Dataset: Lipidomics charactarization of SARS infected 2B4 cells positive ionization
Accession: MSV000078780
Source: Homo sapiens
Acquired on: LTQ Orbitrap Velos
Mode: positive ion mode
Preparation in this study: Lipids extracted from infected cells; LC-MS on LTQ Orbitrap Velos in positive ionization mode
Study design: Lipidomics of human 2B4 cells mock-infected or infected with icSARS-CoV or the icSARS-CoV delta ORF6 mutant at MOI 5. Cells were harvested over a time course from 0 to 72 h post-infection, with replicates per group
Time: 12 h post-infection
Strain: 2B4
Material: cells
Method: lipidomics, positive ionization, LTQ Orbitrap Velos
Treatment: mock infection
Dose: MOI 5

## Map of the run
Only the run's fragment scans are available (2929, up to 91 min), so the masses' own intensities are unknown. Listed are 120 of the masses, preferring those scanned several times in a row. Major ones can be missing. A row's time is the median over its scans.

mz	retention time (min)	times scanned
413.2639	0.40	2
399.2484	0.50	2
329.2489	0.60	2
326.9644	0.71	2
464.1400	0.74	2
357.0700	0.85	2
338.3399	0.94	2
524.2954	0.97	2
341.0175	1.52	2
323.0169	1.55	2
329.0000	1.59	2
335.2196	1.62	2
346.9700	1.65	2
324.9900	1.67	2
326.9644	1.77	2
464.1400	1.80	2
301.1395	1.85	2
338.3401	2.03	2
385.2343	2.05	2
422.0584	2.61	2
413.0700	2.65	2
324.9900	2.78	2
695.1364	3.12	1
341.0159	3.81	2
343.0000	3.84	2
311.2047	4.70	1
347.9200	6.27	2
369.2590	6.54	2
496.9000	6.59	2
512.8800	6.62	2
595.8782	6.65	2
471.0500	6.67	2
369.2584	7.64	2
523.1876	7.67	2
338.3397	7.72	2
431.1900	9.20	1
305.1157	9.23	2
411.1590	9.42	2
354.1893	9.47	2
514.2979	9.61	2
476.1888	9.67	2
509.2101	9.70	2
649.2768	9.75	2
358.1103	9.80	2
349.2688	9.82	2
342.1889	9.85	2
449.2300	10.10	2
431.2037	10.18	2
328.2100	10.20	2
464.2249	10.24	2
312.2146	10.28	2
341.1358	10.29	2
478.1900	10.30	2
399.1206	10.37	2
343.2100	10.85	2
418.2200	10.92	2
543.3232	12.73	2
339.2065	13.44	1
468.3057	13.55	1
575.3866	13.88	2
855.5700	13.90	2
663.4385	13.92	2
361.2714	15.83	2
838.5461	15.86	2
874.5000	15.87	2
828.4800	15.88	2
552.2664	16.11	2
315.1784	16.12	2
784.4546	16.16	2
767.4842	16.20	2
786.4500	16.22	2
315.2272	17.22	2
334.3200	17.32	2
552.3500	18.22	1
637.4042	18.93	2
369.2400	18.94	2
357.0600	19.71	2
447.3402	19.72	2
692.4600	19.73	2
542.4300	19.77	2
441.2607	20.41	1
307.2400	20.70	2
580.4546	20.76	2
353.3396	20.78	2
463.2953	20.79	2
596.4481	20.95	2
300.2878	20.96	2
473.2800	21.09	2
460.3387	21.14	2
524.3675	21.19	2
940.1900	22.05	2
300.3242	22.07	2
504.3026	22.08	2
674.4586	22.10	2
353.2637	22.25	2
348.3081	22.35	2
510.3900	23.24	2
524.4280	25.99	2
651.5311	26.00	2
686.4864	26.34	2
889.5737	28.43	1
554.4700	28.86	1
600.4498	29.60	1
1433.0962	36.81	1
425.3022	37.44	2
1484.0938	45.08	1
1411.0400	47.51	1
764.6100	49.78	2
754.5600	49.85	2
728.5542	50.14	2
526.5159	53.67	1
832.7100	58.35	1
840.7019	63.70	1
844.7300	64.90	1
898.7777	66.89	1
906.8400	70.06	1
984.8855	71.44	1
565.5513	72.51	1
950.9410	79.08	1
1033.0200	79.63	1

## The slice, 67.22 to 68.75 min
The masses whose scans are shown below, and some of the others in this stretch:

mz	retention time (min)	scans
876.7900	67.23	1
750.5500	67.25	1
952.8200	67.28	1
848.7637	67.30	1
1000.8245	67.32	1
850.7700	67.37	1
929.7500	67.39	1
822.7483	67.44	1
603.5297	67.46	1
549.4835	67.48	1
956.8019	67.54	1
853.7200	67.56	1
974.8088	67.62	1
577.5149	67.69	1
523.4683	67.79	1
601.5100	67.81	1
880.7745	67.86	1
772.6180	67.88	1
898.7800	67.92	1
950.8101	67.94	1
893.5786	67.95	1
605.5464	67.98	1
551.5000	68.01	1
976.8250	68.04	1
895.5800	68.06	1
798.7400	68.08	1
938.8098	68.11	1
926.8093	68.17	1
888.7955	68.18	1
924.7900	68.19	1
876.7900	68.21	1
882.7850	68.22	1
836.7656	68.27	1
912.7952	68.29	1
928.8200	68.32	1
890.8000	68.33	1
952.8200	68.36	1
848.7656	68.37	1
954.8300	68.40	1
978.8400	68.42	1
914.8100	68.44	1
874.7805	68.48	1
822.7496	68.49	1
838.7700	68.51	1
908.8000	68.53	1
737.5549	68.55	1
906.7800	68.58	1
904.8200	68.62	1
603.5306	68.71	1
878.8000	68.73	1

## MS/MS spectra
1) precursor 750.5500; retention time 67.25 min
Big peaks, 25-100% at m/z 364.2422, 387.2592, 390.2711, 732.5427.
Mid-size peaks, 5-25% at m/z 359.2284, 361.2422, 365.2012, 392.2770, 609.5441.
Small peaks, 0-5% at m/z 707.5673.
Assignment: Neutral losses: H2O to 732.5427. Candidate ion formulas, none certain: C43H76NO9+ 0.52. Top candidate: [M+H]+ of C43H75NO9. If C43H76NO9+: fragments: 732.5427 C43H74NO8+, 609.5441 C38H73O5+. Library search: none.

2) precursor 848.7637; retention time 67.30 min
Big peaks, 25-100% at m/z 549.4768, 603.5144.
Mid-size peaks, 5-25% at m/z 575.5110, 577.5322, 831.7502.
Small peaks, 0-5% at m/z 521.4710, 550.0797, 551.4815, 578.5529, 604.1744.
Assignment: Best ion formula, uncertain: C53H102NO6+. Estimated probability 0.83. Class: Glycerolipids.

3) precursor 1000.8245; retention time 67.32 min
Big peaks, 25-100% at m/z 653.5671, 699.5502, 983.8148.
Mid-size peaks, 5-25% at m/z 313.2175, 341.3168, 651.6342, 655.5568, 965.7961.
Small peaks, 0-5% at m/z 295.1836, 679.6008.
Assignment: Best ion formula, uncertain: C65H110NO6+. Estimated probability 0.74.
Annotated peaks: 965.7961: C65H105O5+ (H2O + NH3 lost); 699.5502: C44H75O6+; 679.6008: C46H79O3+; 655.5568: C43H75O4+; 651.6342: C46H83O+; 341.3168: C25H41+; 313.2175: C21H29O2+

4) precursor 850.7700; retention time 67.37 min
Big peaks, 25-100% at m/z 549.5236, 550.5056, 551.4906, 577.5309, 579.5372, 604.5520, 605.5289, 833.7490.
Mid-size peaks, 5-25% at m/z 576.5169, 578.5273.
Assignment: Best ion formula, uncertain: C53H102NO6+. The selected precursor is its M+2 isotope peak. Estimated probability 0.64.

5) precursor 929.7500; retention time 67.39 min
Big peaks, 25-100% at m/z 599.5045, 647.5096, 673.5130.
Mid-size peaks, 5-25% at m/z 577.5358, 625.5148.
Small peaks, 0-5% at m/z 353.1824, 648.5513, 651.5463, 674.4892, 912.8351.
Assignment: The ion is C59H102NaO6+. Estimated probability 0.97. Class: Glycerolipids. A better scan would help confirm this.
Annotated peaks: 673.5130: C43H70NaO4+

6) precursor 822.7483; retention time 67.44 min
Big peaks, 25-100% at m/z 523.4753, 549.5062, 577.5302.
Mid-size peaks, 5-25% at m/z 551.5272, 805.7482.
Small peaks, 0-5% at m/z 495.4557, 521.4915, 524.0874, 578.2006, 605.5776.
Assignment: Best ion formula, uncertain: C51H100NO6+. Estimated probability 0.86.
Annotated peaks: 523.4753: C33H63O4+

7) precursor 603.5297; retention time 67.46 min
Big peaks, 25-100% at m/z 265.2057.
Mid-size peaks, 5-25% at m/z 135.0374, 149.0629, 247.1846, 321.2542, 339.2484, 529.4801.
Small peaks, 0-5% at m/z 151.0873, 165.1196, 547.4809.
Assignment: Best ion formula, uncertain: C39H71O4+. A better scan would help confirm this.

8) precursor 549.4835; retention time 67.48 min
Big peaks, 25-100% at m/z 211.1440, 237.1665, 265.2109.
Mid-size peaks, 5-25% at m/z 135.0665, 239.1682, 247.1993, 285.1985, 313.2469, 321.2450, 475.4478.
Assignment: Best ion formula, uncertain: C35H65O4+. A better scan would help confirm this.

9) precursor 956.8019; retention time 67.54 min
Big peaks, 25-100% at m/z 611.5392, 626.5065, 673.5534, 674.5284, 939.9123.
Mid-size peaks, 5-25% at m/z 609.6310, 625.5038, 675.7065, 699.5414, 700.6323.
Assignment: Best ion formula, uncertain: C63H106NO5+. A better scan would help confirm this. Estimated probability 0.71.
Annotated peaks: 700.6323: C49H82NO+; 673.5534: C46H73O3+; 626.5065: C40H68NO4+; 611.5392: C41H71O3+; 609.6310: C44H81+

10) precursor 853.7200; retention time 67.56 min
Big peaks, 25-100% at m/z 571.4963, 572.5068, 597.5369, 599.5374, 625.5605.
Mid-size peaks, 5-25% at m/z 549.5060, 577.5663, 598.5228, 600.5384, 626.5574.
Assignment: Likely formula C53H98O6 ([M+Na]+, ion C53H98NaO6+). A better scan would help confirm this. Estimated probability 0.85.
Annotated peaks: 597.5369: C37H73O5+; 571.4963: C34H67O6+

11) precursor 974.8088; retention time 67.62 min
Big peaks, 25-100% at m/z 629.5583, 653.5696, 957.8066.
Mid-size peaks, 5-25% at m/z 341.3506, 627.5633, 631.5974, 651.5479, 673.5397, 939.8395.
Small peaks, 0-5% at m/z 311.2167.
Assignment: The ion is C63H108NO6+. Estimated probability 0.92.
Annotated peaks: 673.5397: C42H73O6+; 651.5479: C40H75O6+; 631.5974: C42H79O3+; 629.5583: C45H73O+; 627.5633: C42H75O3+; 311.2167: C18H31O4+

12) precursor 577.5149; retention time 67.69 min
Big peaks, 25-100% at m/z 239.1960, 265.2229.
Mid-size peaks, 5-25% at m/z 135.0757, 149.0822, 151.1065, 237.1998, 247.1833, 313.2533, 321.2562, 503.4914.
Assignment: The ion is C37H69O4+. A better scan would help confirm this.

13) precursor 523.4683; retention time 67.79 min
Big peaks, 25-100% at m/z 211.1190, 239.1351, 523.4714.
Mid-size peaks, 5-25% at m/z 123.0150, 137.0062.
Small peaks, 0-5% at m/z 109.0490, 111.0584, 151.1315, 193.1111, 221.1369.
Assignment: Best ion formula, uncertain: C33H63O4+. A better scan would help confirm this.

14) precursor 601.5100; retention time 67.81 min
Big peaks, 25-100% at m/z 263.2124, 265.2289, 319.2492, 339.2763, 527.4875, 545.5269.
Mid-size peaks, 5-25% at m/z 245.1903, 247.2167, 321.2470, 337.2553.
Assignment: Candidate ion formulas, none certain: C34H69N2O6+ 0.19. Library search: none.

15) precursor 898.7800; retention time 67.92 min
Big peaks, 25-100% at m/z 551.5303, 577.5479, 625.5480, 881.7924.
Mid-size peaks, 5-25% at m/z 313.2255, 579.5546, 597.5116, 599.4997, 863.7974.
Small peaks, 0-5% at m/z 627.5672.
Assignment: Best ion formula, uncertain: C57H104NO6+. A better scan would help confirm this. Estimated probability 0.89.
Annotated peaks: 627.5672: C42H75O3+; 625.5480: C42H73O3+; 599.4997: C39H67O4+; 597.5116: C36H69O6+; 577.5479: C38H73O3+

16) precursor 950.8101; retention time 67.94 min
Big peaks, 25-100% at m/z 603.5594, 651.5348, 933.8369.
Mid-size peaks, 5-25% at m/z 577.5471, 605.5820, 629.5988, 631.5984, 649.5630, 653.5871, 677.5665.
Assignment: Level 3: TG 58:7 | C61H104O6 | [M+NH4]+.
Annotated peaks: 677.5665: C42H77O6+; 653.5871: C44H77O3+; 651.5348: C43H71O4+; 631.5984: C42H79O3+; 605.5820: C40H77O3+; 603.5594: C36H75O6+; 577.5471: C38H73O3+

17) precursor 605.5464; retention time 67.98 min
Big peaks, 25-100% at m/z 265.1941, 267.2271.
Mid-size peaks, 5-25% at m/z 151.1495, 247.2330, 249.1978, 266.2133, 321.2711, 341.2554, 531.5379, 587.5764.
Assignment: The ion is C39H73O4+. A better scan would help confirm this.

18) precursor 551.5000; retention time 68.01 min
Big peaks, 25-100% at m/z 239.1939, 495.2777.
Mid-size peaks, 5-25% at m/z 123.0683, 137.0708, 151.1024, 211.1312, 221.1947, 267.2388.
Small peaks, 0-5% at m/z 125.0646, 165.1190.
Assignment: The ion is C35H67O4+. A better scan would help confirm this.

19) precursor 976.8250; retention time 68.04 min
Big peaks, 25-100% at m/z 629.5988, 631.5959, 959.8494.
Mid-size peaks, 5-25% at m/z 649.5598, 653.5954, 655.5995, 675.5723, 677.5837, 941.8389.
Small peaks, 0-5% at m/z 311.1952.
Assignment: Best ion formula, uncertain: C63H110NO6+.
Annotated peaks: 677.5837: C46H77O3+; 675.5723: C46H75O3+; 655.5995: C44H79O3+; 653.5954: C48H77+; 631.5959: C42H79O3+

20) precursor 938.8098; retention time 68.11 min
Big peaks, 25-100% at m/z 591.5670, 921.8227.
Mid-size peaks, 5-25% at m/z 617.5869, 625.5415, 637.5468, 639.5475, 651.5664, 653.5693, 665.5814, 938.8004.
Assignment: Best ion formula, uncertain: C60H108NO6+. Estimated probability 0.65.
Annotated peaks: 665.5814: C45H77O3+; 653.5693: C40H77O6+; 651.5664: C44H75O3+; 639.5475: C39H75O6+; 637.5468: C43H73O3+; 625.5415: C38H73O6+; 617.5869: C41H77O3+; 591.5670: C39H75O3+

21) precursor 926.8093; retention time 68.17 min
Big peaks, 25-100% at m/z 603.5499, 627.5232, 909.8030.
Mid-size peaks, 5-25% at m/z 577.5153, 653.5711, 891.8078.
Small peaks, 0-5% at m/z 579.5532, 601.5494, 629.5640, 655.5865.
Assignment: The ion is C59H108NO6+. Estimated probability 0.92. Class: Glycerolipids.
Annotated peaks: 653.5711: C40H77O6+; 629.5640: C38H77O6+; 603.5499: C36H75O6+; 577.5153: C37H69O4+

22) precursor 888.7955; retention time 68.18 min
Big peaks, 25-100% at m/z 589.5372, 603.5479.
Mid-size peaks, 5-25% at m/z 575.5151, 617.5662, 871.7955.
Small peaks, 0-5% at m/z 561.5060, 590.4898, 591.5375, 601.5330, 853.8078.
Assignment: Best ion formula, uncertain: C56H106NO6+. Estimated probability 0.83.
Annotated peaks: 617.5662: C37H77O6+; 603.5479: C36H75O6+; 589.5372: C35H73O6+

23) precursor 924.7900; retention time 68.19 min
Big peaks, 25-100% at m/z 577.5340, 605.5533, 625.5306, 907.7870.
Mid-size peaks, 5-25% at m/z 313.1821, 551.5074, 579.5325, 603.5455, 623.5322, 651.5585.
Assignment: Best ion formula, uncertain: C59H106NO6+. Estimated probability 0.74.
Annotated peaks: 651.5585: C40H75O6+; 625.5306: C38H73O6+; 623.5322: C42H71O3+; 605.5533: C39H73O4+; 603.5455: C43H71O+; 579.5325: C37H71O4+; 577.5340: C41H69O+; 551.5074: C35H67O4+

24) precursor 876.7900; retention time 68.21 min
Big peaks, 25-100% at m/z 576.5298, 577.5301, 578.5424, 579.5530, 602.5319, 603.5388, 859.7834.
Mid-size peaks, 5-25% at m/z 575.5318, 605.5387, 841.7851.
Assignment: Best ion formula, uncertain: C55H106NO6+. Estimated probability 0.61.
Annotated peaks: 602.5319: C35H72NO6+; 578.5424: C37H72NO3+; 576.5298: C37H70NO3+; 575.5318: C38H71O3+

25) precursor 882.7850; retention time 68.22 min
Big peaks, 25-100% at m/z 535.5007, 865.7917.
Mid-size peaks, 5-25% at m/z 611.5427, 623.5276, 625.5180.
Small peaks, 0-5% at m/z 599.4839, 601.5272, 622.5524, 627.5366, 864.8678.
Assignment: Best ion formula, uncertain: C57H104NO5+. A better scan would help confirm this. Estimated probability 0.73.
Annotated peaks: 625.5180: C41H69O4+; 611.5427: C41H71O3+; 535.5007: C35H67O3+

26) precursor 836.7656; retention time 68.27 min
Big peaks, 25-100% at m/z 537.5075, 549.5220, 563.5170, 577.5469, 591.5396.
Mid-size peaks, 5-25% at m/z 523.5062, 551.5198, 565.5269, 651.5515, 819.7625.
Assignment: Best ion formula, uncertain: C52H102NO6+. A better scan would help confirm this. Estimated probability 0.83.
Annotated peaks: 651.5515: C40H75O6+ (C12H27N lost); 577.5469: C38H73O3+; 549.5220: C36H69O3+; 523.5062: C34H67O3+

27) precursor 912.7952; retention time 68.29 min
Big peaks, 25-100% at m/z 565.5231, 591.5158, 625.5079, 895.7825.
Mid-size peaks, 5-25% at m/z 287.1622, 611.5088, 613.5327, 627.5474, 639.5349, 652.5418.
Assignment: The ion is C58H106NO6+. Estimated probability 0.98. Class: Glycerolipids.
Annotated peaks: 639.5349: C42H71O4+; 627.5474: C38H75O6+; 613.5327: C37H73O6+; 565.5231: C36H69O4+; 287.1622: C18H23O3+

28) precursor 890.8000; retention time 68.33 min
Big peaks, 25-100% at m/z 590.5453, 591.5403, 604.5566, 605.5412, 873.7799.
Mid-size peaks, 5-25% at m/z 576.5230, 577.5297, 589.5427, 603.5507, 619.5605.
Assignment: Best ion formula, uncertain: C56H106NO6+. The selected precursor is its M+2 isotope peak. Estimated probability 0.65.

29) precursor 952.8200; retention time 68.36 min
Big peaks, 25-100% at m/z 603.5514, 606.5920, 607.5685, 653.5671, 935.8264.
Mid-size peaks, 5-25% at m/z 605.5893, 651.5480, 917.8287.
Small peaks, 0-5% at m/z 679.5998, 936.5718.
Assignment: Best ion formula, uncertain: C61H110NO6+. Estimated probability 0.85.
Annotated peaks: 653.5671: C40H77O6+; 651.5480: C40H75O6+; 607.5685: C39H75O4+; 606.5920: C43H76N+; 605.5893: C40H77O3+

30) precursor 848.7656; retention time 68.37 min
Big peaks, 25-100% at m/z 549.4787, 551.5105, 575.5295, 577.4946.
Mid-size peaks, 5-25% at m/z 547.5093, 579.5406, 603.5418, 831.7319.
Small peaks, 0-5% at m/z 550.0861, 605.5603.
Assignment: The ion is C53H102NO6+. Estimated probability 1.00. Class: Glycerolipids.
Annotated peaks: 831.7319: C53H99O6+ (NH3 lost); 547.5093: C36H67O3+

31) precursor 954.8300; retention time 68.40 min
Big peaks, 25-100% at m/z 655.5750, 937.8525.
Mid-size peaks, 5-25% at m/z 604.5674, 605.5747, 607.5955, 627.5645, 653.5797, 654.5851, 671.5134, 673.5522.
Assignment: Best ion formula, uncertain: C61H110NO6+. The selected precursor is its M+2 isotope peak.

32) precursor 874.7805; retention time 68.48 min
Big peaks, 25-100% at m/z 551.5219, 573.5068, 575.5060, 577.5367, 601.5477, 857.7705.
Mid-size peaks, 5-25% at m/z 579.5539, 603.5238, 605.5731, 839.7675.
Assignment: The ion is C55H104NO6+. Estimated probability 0.98. Class: Glycerolipids.
Annotated peaks: 601.5477: C40H73O3+; 575.5060: C37H67O4+; 573.5068: C34H69O6+

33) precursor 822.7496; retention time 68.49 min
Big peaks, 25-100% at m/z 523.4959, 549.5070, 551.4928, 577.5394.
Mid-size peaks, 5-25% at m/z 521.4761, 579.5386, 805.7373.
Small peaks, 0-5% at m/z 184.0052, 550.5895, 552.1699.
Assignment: Best ion formula, uncertain: C51H100NO6+. Estimated probability 0.80.
Annotated peaks: 579.5386: C37H71O4+

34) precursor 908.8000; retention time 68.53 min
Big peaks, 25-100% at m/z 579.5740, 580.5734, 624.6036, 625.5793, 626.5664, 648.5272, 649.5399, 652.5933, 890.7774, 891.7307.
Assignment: Best ion formula, uncertain: C59H106NO5+. A better scan would help confirm this. Estimated probability 0.69.
Annotated peaks: 652.5933: C44H78NO2+; 626.5664: C38H76NO5+; 625.5793: C39H77O5+; 624.6036: C43H78NO+; 580.5734: C41H74N+; 579.5740: C38H75O3+

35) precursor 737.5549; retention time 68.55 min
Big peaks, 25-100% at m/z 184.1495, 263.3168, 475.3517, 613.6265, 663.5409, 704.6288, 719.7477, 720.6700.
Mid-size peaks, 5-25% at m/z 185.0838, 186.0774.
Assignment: Best ion formula, uncertain: C42H78N2O6P+. A better scan would help confirm this. Much of the strong signal is not assigned to this ion.

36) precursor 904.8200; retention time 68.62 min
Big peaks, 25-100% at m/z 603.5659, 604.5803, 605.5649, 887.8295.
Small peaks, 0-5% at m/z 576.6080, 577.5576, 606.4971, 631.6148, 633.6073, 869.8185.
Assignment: Best ion formula, uncertain: C57H108NO6+. Estimated probability 0.86. Class: Glycerolipids. The selected precursor is its M+2 isotope peak.

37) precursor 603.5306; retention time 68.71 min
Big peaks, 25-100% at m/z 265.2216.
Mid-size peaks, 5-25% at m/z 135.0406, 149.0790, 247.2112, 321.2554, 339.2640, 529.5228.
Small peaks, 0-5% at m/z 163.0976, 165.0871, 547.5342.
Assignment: Best ion formula, uncertain: C39H71O4+. A better scan would help confirm this.

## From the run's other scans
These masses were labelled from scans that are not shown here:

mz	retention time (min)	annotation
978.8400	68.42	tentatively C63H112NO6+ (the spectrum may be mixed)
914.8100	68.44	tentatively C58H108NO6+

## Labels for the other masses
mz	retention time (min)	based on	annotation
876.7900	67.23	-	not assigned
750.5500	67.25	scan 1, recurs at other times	not assigned (perhaps background, or a peak's tail)
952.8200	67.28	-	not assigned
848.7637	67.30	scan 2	tentatively C53H102NO6+
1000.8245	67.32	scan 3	tentatively C65H110NO6+
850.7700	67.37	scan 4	perhaps an isotope peak of C53H102NO6+
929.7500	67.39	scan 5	probably C59H102NaO6+
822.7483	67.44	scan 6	tentatively C51H100NO6+
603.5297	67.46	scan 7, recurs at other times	tentatively C39H71O4+ (perhaps background, or a peak's tail)
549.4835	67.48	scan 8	tentatively C35H65O4+
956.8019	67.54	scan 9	tentatively C63H106NO5+
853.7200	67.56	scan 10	probably C53H98O6 [M+Na]+
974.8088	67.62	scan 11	C63H108NO6+
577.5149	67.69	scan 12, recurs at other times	probably C37H69O4+ (perhaps background, or a peak's tail)
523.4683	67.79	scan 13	tentatively C33H63O4+
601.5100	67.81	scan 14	not assigned
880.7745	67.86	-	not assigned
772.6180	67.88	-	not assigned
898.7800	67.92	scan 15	tentatively C57H104NO6+
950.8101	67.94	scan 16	TG 58:7, C61H104O6 [M+NH4]+
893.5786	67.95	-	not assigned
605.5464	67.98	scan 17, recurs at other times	probably C39H73O4+ (perhaps background, or a peak's tail)
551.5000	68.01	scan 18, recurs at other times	probably C35H67O4+ (perhaps background, or a peak's tail)
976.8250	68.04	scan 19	tentatively C63H110NO6+
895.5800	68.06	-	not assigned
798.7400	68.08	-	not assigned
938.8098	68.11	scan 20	tentatively C60H108NO6+
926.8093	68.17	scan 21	C59H108NO6+
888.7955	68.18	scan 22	tentatively C56H106NO6+
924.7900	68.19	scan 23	tentatively C59H106NO6+
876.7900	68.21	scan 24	tentatively C55H106NO6+
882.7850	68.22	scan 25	tentatively C57H104NO5+
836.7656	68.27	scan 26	tentatively C52H102NO6+
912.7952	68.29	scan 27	C58H106NO6+
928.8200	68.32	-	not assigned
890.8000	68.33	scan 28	perhaps an isotope peak of C56H106NO6+
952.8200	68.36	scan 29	tentatively C61H110NO6+
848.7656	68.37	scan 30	C53H102NO6+
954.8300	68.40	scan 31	perhaps an isotope peak of C61H110NO6+
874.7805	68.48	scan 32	C55H104NO6+
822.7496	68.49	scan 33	tentatively C51H100NO6+
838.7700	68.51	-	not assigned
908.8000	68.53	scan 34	tentatively C59H106NO5+
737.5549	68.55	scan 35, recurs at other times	tentatively C42H78N2O6P+ (the spectrum may be mixed) (perhaps background, or a peak's tail)
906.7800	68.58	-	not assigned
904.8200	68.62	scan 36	perhaps an isotope peak of C57H108NO6+
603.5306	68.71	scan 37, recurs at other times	tentatively C39H71O4+ (perhaps background, or a peak's tail)
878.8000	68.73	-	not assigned